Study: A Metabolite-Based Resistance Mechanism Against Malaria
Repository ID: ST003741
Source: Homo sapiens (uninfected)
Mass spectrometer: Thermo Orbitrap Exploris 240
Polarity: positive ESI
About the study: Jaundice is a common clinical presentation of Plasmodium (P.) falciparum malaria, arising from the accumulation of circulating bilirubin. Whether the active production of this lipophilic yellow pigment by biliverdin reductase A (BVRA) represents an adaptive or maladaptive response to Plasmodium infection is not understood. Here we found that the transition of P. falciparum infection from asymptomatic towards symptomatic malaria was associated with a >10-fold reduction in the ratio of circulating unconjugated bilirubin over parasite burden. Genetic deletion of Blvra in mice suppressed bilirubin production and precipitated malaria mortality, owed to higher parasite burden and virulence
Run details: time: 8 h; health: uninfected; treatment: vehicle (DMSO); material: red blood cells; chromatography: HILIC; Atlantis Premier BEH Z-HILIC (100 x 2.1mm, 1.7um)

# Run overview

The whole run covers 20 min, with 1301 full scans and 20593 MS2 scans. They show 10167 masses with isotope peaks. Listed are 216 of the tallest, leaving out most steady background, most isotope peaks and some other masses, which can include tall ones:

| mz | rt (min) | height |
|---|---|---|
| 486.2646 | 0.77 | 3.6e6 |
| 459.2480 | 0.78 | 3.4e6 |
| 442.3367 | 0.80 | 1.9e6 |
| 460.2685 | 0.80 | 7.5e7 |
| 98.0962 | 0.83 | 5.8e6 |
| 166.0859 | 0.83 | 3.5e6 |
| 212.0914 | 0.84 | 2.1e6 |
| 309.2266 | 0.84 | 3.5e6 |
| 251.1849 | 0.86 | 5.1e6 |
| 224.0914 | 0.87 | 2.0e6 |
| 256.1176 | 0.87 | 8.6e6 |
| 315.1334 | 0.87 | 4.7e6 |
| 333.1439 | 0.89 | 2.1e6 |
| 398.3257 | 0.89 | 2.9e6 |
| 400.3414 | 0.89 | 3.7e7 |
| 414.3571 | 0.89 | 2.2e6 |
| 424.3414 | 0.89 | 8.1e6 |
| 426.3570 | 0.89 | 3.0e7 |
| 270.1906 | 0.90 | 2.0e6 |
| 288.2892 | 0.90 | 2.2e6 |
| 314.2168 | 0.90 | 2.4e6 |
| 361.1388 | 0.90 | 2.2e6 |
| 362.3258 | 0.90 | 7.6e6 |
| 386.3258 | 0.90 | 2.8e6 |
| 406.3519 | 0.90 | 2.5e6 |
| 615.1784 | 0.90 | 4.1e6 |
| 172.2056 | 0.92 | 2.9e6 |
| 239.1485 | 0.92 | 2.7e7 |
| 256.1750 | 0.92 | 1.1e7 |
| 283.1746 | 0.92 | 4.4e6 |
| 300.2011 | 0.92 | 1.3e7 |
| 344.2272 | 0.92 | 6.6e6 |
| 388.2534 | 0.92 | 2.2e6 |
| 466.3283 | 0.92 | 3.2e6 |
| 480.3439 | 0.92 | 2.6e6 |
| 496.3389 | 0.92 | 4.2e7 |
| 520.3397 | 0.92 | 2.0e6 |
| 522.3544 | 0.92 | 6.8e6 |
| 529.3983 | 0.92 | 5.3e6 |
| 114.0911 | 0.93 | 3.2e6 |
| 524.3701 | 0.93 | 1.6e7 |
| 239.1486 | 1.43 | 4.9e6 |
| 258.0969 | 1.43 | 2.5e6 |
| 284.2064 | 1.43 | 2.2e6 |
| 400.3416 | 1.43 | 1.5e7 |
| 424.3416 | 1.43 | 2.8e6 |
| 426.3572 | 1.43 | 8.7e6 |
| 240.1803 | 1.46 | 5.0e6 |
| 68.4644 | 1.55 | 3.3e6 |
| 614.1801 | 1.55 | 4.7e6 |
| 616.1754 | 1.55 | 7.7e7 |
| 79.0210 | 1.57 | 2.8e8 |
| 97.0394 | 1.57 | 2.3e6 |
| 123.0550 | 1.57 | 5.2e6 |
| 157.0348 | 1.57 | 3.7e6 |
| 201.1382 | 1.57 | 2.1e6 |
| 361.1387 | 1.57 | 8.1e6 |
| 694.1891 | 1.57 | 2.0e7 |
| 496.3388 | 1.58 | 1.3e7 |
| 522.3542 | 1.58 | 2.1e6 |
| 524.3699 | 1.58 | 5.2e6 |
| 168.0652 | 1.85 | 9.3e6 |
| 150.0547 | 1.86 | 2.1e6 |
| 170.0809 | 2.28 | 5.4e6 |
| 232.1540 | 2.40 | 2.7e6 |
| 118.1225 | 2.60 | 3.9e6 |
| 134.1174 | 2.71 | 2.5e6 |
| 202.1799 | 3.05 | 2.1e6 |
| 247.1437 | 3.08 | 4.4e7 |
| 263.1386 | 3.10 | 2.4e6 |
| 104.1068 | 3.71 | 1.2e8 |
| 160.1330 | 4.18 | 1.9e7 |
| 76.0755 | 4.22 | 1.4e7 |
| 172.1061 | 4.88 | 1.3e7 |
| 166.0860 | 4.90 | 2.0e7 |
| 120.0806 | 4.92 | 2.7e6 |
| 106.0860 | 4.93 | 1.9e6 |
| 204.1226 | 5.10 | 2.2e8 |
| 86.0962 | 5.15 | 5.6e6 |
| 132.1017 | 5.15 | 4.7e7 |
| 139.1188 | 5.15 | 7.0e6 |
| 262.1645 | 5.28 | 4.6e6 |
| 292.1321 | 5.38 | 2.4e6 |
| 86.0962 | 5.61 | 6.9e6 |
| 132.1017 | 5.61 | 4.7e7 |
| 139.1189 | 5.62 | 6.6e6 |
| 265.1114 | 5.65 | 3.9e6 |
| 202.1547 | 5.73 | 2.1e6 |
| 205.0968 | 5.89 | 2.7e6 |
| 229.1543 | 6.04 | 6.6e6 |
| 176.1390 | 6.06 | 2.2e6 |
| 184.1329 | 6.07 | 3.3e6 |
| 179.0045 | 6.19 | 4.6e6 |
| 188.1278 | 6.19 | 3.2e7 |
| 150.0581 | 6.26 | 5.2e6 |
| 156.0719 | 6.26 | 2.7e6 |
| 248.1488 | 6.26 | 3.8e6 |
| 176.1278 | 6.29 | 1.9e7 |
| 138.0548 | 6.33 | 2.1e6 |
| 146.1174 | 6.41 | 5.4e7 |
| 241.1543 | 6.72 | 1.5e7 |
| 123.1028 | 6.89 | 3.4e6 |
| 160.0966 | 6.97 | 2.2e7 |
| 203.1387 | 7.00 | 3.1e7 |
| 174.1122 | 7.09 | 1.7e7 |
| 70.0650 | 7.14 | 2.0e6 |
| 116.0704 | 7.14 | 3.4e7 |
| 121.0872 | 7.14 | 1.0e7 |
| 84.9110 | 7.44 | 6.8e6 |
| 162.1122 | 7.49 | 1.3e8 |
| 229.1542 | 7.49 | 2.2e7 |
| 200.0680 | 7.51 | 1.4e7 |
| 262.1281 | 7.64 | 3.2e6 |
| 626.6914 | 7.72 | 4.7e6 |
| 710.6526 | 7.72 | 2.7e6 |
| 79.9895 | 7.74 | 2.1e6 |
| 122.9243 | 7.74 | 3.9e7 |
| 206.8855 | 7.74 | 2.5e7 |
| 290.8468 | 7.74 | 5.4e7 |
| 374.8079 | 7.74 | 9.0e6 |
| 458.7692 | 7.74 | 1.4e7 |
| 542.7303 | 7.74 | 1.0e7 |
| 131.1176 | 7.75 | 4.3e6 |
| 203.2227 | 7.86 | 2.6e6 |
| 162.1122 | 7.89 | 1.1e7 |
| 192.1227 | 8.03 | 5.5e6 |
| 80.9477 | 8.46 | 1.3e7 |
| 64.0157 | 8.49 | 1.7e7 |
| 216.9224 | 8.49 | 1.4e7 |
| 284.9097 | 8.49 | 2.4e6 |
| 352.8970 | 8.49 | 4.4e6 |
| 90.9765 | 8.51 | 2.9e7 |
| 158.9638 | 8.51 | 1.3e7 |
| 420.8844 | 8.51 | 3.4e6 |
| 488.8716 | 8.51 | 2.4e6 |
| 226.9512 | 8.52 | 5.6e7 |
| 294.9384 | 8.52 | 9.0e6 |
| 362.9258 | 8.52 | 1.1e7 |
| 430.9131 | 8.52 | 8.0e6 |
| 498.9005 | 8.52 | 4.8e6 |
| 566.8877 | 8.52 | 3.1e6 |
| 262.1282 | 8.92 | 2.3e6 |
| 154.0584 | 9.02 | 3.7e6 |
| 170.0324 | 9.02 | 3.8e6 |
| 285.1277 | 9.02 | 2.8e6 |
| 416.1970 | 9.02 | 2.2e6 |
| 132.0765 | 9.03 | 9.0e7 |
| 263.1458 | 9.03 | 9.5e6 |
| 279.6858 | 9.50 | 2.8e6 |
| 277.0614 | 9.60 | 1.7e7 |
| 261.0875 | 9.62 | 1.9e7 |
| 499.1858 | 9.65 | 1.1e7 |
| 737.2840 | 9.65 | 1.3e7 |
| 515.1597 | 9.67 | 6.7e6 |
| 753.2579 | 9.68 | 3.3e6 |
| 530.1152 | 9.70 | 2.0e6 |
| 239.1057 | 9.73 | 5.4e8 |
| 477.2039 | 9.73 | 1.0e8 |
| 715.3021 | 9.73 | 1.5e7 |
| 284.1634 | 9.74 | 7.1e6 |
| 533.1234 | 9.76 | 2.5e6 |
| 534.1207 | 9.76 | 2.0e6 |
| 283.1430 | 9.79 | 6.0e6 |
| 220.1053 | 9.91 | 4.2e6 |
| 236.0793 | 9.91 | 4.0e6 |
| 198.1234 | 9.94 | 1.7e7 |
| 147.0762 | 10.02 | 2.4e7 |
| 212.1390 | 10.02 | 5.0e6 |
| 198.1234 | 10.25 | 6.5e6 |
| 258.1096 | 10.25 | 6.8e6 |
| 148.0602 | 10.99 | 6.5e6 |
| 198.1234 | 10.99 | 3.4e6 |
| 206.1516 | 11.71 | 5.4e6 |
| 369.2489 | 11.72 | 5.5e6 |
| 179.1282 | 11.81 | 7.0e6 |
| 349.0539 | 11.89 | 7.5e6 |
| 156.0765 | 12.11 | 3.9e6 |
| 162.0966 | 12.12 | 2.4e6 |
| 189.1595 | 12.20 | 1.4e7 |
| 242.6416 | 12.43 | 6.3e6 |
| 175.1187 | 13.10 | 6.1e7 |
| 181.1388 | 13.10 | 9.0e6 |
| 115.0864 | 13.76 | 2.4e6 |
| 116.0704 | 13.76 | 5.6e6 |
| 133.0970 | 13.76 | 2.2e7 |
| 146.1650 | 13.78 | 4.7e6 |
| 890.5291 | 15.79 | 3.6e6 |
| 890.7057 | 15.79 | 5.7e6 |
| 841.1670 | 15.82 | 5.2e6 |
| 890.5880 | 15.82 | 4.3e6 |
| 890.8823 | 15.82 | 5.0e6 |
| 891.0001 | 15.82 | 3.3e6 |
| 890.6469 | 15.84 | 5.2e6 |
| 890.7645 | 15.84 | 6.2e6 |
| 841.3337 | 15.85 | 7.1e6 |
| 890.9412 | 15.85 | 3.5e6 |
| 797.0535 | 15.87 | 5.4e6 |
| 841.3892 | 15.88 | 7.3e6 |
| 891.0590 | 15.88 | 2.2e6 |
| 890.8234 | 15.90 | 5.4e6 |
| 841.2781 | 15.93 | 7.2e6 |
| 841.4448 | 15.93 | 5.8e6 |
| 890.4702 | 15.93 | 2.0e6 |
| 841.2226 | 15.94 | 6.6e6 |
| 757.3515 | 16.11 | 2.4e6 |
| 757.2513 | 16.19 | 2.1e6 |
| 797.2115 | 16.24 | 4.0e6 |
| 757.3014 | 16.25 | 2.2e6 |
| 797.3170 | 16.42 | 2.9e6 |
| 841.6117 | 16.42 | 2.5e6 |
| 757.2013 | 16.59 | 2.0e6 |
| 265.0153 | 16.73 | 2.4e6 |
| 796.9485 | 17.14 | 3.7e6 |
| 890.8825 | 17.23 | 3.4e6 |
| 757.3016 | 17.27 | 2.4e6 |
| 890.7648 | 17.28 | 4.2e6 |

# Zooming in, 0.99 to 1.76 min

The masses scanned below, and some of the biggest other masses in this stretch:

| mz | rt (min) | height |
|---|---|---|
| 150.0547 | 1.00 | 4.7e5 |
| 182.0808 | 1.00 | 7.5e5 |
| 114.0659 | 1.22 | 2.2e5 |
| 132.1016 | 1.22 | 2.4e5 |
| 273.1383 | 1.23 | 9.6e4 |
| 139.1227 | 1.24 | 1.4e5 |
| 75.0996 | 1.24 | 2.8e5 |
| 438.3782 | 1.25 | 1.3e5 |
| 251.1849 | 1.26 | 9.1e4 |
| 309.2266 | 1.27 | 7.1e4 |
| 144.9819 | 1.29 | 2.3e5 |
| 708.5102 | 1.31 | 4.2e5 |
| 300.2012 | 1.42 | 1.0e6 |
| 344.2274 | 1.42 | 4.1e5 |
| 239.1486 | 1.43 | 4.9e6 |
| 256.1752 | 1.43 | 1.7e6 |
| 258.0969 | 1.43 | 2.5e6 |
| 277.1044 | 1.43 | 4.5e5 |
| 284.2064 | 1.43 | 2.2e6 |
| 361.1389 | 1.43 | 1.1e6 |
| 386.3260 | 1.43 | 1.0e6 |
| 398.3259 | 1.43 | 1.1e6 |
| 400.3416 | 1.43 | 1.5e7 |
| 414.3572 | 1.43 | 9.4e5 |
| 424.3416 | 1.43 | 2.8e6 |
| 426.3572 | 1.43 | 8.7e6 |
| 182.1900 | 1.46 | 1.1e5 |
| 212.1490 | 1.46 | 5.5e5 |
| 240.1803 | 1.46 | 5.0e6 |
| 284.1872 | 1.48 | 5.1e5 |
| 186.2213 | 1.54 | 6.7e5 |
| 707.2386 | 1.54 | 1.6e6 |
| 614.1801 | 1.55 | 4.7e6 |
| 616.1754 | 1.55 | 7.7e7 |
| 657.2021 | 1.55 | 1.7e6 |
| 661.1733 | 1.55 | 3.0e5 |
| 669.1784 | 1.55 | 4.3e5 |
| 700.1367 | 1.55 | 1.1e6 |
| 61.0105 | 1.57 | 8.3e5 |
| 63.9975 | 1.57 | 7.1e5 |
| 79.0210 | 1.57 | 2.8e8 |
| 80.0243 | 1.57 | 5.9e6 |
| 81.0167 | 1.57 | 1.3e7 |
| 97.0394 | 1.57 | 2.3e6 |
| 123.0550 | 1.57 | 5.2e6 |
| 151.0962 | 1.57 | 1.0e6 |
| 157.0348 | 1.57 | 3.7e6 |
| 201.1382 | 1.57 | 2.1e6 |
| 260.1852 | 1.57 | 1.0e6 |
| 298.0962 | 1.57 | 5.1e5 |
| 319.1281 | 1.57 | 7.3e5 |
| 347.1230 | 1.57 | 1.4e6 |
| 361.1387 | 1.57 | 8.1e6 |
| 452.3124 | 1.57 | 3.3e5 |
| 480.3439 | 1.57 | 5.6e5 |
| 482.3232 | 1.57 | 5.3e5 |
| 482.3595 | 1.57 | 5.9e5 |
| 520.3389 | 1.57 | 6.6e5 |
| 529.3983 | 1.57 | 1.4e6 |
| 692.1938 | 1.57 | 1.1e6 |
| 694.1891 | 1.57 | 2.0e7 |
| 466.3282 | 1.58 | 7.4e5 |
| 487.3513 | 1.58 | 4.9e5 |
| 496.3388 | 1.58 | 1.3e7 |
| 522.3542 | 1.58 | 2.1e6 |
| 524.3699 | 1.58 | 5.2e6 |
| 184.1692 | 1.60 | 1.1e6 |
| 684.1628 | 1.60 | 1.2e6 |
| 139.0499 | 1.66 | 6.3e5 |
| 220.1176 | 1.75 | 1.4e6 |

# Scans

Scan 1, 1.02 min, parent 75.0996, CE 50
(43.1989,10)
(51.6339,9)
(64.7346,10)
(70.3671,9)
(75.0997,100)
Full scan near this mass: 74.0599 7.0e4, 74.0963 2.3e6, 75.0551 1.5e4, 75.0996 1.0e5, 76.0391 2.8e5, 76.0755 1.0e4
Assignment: Ion formula C4H12N+; adduct and structure open. The selected precursor is its M+1 isotope peak.

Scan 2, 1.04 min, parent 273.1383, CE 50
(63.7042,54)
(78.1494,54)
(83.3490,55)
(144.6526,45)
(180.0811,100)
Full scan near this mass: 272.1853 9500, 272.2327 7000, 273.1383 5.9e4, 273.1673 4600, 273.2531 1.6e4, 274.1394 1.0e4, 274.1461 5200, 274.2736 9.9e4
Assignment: Best ion formula, uncertain: C19H17N2+. A better scan would help confirm this. Some main peaks are unassigned, so the spectrum may be mixed.

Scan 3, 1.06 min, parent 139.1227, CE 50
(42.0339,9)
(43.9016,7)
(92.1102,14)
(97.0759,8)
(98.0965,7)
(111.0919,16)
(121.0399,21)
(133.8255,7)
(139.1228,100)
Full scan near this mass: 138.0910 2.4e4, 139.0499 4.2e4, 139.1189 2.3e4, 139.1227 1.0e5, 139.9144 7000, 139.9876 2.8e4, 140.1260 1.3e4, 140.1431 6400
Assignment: Ion formula C8H15N2+; adduct and structure open.

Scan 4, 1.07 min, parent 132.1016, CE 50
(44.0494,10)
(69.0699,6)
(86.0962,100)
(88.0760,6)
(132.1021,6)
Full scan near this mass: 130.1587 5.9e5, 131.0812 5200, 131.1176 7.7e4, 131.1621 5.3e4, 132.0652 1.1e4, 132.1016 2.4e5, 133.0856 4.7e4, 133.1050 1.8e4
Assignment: Likely Leucine, CC(C)CC(N)C(=O)O or a close isomer (C6H13NO2, [M+H]+). Estimated probability 0.82.
Fragment ions:
- 132.1021 = precursor
- 88.0760 = C4H10NO+
- 86.0962 = C5H12N+
- 69.0699 = C5H9+
- 44.0494 = C2H6N+

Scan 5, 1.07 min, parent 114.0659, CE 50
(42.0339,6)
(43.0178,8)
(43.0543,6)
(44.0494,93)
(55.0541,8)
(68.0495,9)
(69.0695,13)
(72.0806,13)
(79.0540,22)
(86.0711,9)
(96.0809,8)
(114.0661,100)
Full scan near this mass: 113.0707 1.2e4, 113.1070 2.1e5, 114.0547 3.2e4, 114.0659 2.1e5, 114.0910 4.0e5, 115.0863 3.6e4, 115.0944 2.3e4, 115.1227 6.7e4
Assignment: [M+H]+ of C4H7N3O, probably Creatinine, CN1CC(=O)NC1=N. Estimated probability 0.82. The spectrum may be mixed.
Structure candidates for C4H7N3O [M+H]+, most likely first:
- Creatinine, CN1CC(=O)NC1=N: 82%
- none of these: 18%
Fragment ions:
- 114.0661 = precursor
- 86.0711 = C3H8N3+
- 44.0494 = C2H6N+
- 43.0543 = C3H7+
- 43.0178 = C2H3O+
- 42.0339 = C2H4N+

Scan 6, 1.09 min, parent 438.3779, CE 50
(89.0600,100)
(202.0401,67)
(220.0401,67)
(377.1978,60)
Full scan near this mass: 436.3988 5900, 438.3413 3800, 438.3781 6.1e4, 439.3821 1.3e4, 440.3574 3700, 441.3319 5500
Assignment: Ion formula C23H52NO6+; adduct and structure open. A better scan would help confirm this.

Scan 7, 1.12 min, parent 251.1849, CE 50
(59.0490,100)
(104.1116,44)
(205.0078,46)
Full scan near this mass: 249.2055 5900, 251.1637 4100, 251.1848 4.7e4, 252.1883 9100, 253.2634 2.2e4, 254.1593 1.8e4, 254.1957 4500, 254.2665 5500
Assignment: Best ion formula, uncertain: C12H27O5+. Estimated probability 0.79.
Structure candidates for C12H26O5 [M+H]+, most likely first:
- Tetrapropylene glycol, CC(O)COC(C)COC(C)COC(C)CO: 37%
- none of these: 63%
Fragment ions:
- 59.0490 = C3H7O+

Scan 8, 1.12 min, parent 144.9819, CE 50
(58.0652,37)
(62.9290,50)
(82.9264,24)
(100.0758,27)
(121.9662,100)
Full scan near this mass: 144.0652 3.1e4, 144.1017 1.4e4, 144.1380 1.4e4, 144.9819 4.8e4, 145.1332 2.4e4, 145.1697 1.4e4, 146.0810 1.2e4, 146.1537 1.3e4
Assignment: Reads as inorganic or metal-containing ion. Estimated probability 0.65. The spectrum may be mixed.

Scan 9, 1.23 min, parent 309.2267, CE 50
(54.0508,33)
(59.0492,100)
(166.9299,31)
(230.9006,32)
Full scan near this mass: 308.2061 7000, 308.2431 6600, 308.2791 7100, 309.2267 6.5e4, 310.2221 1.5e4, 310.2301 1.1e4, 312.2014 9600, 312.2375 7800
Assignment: Ion formula C15H33O6+; adduct and structure open. Estimated probability 0.93.
Structure candidates for C15H32O6 [M+H]+, most likely first:
- PPG (5), CC(O)COC(C)COC(C)COC(C)COC(C)CO: 42%
- none of these: 58%
Fragment ions:
- 59.0492 = C3H7O+

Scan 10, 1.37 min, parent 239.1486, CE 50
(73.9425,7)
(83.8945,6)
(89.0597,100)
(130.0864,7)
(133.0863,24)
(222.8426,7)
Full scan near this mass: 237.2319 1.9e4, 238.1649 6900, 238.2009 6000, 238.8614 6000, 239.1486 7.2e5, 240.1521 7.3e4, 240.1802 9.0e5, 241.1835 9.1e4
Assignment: [M+H]+ of C10H22O6, probably pentaethylene glycol, OCCOCCOCCOCCOCCO. Estimated probability 0.88. Likely class: Organooxygen compounds.
Structure candidates for C10H22O6 [M+H]+, most likely first:
- pentaethylene glycol, OCCOCCOCCOCCOCCO: 88%
- none of these: 12%
Fragment ions:
- 133.0863 = C6H13O3+ from *CCOCCOCCO
- 89.0597 = C4H9O2+ from *CCOCCO

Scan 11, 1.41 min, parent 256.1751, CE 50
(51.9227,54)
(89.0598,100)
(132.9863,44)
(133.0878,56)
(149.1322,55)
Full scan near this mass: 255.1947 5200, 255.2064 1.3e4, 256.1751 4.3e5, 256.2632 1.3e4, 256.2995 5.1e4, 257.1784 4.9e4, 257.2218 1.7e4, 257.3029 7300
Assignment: Elutes with scan 10, and together they fit one molecule, C10H22O6, as [M+H]+ there and [M+NH4]+ here. So this ion is probably C10H26NO6+.
Fragment ions:
- 89.0598 = C4H9O2+

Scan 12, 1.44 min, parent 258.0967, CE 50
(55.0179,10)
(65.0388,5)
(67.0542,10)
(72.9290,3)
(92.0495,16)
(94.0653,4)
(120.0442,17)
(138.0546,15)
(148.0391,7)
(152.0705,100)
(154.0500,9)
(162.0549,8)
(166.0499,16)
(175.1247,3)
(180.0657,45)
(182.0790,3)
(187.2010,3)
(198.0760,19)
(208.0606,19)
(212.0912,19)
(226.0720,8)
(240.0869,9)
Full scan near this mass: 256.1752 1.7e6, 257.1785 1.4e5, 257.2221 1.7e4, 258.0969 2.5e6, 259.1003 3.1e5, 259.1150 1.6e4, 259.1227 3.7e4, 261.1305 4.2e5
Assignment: Ion C11H16NO6+, likely [M+H]+ of C11H15NO6; structure open. Estimated probability 0.99. Likely class: Carboxylic acids and derivatives.
Structure candidates for C11H15NO6 [M+H]+, most likely first:
- COC(=O)CCC(C#N)(CCC(=O)O)C(=O)OC (in silico): 9%
- COC(=O)C(CC(=O)O)C1N=CCCC1C(=O)O: 5%
- COC(=O)C1C(C(=O)O)C2CCC1N2C(=O)OC: 3%
- none of these: 83%
Fragment ions:
- 240.0869 = C11H14NO5+
- 212.0912 = C10H14NO4+
- 208.0606 = C10H10NO4+
- 198.0760 = C9H12NO4+
- 180.0657 = C9H10NO3+
- 166.0499 = C8H8NO3+
- 162.0549 = C9H8NO2+
- 154.0500 = C7H8NO3+
- 152.0705 = C8H10NO2+
- 148.0391 = C8H6NO2+
- 138.0546 = C7H8NO2+
- 120.0442 = C7H6NO+
- 92.0495 = C6H6N+
- 67.0542 = C5H7+
- 65.0388 = C5H5+
- 55.0179 = C3H3O+

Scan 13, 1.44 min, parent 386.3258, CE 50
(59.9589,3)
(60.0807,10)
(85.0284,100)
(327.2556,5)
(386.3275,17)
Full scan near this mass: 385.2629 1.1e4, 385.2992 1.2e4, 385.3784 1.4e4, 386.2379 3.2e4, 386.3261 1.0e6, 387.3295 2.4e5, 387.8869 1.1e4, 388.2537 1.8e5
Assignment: Ion formula C22H44NO4+; adduct and structure open. Estimated probability 0.99. Likely class: Fatty Acyls.
Fragment ions:
- 386.3275 = precursor
- 85.0284 = C4H5O2+
- 60.0807 = C3H10N+

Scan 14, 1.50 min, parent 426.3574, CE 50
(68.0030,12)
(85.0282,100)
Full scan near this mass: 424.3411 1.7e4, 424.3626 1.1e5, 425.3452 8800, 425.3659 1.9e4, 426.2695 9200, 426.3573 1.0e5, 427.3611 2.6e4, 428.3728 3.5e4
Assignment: Ion formula C25H48NO4+; adduct and structure open. A better scan would help confirm this. Estimated probability 0.94.
Fragment ions:
- 85.0282 = C4H5O2+

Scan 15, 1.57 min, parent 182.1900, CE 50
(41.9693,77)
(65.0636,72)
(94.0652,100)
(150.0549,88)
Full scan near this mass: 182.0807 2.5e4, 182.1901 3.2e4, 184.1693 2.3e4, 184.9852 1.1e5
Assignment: Best ion formula, uncertain: C12H24N+. Some main peaks are unassigned, so the spectrum may be mixed.

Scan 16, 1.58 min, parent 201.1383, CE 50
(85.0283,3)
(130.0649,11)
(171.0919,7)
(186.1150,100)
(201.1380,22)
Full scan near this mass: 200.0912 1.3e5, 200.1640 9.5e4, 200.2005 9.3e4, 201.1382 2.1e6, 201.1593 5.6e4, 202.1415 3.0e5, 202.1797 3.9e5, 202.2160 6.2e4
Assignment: Ion C13H17N2+, likely [M+H]+ of C13H16N2; structure open. Estimated probability 0.89.
Fragment ions:
- 201.1380 = precursor
- 186.1150 = C12H14N2+•
- 171.0919 = C11H11N2+
- 130.0649 = C9H8N+

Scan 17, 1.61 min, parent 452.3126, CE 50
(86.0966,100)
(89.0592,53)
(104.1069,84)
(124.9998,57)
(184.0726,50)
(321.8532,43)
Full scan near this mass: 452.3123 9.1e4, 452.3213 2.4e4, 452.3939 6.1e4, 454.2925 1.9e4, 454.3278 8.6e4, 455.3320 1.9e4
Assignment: Ion C22H47NO6P+, likely [M+H]+ of C22H46NO6P; structure open. Estimated probability 0.93. Likely class: Glycerophospholipids.
Fragment ions:
- 184.0726 = C5H15NO4P+
- 124.9998 = C2H6O4P+
- 104.1069 = C5H14NO+
- 86.0966 = C5H12N+

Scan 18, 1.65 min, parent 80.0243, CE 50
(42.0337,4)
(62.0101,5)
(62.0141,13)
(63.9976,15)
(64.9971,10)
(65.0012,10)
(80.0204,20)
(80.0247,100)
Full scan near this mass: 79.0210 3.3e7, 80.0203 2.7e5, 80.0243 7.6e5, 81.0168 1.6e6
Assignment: Ion formula C2H7OS+; adduct and structure open. The selected precursor is its M+1 isotope peak.

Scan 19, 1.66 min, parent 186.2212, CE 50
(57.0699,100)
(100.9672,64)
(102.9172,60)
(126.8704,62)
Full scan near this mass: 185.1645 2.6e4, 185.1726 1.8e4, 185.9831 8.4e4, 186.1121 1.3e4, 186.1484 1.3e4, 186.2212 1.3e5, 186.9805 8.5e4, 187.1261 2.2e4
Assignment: Ion formula C12H28N+; adduct and structure open. Some main peaks are unassigned, so the spectrum may be mixed.

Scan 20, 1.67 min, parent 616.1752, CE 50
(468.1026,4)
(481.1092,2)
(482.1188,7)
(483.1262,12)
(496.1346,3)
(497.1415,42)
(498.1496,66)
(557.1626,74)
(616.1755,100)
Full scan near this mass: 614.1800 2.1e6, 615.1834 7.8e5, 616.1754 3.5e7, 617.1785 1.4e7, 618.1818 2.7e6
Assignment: Tentative formulas, best first: C24H36NNaO14P+, score 0.26.

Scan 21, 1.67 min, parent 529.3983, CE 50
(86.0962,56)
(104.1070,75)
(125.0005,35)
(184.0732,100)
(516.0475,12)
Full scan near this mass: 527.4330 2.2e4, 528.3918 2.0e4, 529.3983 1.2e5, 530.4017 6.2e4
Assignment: Fragments with one fitting formula: 104.1070 C5H14NO+, 86.0962 C5H12N+. Possible markers: 104.1070 (choline). Tentative formulas, best first: C32H53N2O4+, score 0.16.

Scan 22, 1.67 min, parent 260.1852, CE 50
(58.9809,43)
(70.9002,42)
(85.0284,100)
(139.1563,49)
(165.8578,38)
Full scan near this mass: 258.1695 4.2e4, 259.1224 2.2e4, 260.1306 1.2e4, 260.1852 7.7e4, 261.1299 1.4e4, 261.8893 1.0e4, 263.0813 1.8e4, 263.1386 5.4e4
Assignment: Best ion formula, uncertain: C13H26NO4+. Some main peaks are unassigned, so the spectrum may be mixed.

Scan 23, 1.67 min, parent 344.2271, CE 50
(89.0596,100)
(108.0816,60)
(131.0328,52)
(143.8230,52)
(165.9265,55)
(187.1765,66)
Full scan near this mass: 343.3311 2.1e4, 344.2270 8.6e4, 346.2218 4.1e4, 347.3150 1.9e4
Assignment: Best ion formula, uncertain: C14H34NO8+.

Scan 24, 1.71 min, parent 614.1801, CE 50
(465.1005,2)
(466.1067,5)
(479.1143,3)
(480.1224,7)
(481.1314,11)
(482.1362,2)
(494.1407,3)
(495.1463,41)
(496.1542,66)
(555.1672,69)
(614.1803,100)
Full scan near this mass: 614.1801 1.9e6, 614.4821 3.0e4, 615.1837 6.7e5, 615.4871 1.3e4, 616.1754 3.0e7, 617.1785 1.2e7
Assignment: [2M+NH4]+ of C11H14N4O4S; a weak lead is 5'-Methylthioinosine, CSCC1OC(n2cnc3c(=O)[nH]cnc32)C(O)C1O or something close to it. This ion alone may not settle the call. Estimated probability 0.65.
Fragment ions:
- 614.1803 = precursor
- 481.1314 = C19H25N6O5S2+

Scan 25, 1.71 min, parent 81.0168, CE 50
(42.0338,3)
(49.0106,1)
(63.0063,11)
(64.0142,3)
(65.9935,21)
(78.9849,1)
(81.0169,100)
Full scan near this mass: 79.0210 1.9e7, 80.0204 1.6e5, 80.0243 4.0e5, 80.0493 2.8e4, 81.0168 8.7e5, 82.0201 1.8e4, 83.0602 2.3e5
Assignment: Precursor loses H2O to 63.0063. Fragments with one fitting formula: 42.0338 C2H4N+.

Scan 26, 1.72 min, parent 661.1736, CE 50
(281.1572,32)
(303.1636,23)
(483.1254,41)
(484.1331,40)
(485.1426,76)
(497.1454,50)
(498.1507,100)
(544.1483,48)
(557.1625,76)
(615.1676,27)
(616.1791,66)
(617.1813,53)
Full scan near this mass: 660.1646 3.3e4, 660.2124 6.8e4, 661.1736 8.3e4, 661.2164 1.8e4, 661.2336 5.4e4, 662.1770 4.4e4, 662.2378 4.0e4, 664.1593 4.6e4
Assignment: Best ion formula, uncertain: C29H34NaO16+. A better scan would help confirm this. Estimated probability 0.85.
Fragment ions:
- 615.1676 = C28H32NaO14+
- 557.1625 = C26H30NaO12+
- 497.1454 = C26H25O10+
- 485.1426 = C23H26NaO10+
- 484.1331 = C23H25NaO10+•
- 483.1254 = C23H24NaO10+

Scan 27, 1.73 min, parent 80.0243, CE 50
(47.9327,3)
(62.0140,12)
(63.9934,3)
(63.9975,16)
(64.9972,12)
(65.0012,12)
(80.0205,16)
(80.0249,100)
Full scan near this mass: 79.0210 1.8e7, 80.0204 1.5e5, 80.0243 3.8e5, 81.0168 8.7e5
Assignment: Ion formula C2H7OS+; adduct and structure open. The selected precursor is its M+1 isotope peak.

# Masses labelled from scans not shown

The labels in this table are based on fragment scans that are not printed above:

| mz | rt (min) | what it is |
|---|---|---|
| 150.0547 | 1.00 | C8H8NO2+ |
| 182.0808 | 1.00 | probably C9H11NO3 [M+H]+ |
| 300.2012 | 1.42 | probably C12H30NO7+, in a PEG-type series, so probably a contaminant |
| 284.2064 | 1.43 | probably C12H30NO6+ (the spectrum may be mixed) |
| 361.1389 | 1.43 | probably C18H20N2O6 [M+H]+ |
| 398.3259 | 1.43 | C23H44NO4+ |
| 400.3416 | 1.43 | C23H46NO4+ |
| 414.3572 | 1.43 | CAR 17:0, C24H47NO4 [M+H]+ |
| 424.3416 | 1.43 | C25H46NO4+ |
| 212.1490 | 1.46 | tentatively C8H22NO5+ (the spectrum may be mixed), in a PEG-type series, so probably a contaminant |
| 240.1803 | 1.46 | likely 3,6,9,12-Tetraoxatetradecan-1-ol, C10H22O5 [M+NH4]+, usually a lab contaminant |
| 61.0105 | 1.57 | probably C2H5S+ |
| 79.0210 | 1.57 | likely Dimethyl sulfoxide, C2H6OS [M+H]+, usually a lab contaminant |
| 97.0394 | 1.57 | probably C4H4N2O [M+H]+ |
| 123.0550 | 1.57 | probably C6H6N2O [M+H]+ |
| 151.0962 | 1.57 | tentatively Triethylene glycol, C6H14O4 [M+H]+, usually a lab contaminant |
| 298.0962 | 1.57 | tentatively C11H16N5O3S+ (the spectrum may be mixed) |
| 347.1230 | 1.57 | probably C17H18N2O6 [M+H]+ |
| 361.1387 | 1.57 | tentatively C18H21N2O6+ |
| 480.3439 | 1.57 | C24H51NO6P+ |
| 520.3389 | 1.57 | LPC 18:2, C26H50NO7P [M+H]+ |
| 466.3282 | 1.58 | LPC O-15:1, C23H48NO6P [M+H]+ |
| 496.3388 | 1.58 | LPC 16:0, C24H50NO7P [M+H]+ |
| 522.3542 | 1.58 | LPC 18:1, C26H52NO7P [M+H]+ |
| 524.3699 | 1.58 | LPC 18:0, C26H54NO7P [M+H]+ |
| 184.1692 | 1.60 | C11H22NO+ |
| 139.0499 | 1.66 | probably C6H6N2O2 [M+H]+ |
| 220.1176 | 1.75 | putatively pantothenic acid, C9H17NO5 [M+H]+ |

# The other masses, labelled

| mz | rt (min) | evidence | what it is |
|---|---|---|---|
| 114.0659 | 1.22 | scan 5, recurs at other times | likely Creatinine, C4H7N3O [M+H]+ (the spectrum may be mixed) (perhaps background, or a peak's tail) |
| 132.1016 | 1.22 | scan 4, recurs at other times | likely Leucine or an isomer, C6H13NO2 [M+H]+ (perhaps background, or a peak's tail) |
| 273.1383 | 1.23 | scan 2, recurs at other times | tentatively C19H17N2+ (the spectrum may be mixed) (perhaps background, or a peak's tail) |
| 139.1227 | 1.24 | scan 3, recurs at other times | probably C8H15N2+ (perhaps background, or a peak's tail) |
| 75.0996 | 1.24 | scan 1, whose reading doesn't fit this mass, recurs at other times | unknown (perhaps background, or a peak's tail) |
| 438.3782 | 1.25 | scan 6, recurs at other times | probably C23H52NO6+ (perhaps background, or a peak's tail) |
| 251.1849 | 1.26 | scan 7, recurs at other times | tentatively C12H27O5+ (perhaps background, or a peak's tail) |
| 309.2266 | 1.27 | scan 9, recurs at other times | C15H33O6+ (perhaps background, or a peak's tail) |
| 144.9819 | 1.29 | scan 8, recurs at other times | probably an inorganic or metal-containing ion (perhaps background, or a peak's tail) |
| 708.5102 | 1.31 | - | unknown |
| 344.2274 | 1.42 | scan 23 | tentatively C14H34NO8+, in a PEG-type series, so probably a contaminant |
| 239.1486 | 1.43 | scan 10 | likely pentaethylene glycol, C10H22O6 [M+H]+, usually a lab contaminant |
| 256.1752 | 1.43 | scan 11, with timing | probably [M+NH4]+ of the molecule that gives 239.1486 (likely pentaethylene glycol), usually a lab contaminant |
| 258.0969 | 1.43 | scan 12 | probably C11H15NO6 [M+H]+ |
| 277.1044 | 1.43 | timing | probably [M+K]+ of the molecule that gives 239.1486 (likely pentaethylene glycol), usually a lab contaminant |
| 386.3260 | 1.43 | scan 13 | C22H44NO4+ |
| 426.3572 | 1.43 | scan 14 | probably C25H48NO4+ |
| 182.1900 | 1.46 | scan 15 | tentatively C12H24N+ (the spectrum may be mixed) |
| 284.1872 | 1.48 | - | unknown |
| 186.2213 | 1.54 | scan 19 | probably C12H28N+ (the spectrum may be mixed) |
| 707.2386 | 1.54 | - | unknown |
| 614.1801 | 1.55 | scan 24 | tentatively 5'-Methylthioinosine or an isomer, C11H14N4O4S [2M+NH4]+ |
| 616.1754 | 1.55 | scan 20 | unknown |
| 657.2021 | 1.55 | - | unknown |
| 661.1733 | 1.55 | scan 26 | tentatively C29H34NaO16+ |
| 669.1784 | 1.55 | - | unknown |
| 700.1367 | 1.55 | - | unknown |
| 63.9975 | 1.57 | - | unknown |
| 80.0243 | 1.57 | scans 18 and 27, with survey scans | probably an isotope peak of 79.0210 |
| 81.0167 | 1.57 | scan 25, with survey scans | probably an isotope peak of 79.0210 |
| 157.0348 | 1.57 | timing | probably [2M+H]+ of the molecule that gives 79.0210 (likely Dimethyl sulfoxide), usually a lab contaminant |
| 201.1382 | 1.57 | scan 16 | probably C13H16N2 [M+H]+ |
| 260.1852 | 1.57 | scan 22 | tentatively C13H26NO4+ (the spectrum may be mixed) |
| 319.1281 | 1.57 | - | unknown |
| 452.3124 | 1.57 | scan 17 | probably C22H46NO6P [M+H]+ |
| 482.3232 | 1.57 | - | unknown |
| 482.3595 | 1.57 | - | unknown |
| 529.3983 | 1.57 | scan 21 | unknown |
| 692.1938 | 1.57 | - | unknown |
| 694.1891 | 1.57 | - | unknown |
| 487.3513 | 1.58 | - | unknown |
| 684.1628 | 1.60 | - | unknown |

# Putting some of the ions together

- At 1.43 min, 3 masses probably come from one molecule, likely pentaethylene glycol (C10H22O6), usually a lab contaminant: 239.1486 [M+H]+, 256.1752 [M+NH4]+ and 277.1044 [M+K]+.
- At 1.57 min, 2 masses probably come from one molecule, likely Dimethyl sulfoxide (C2H6OS), usually a lab contaminant: 79.0210 [M+H]+ and 157.0348 [2M+H]+.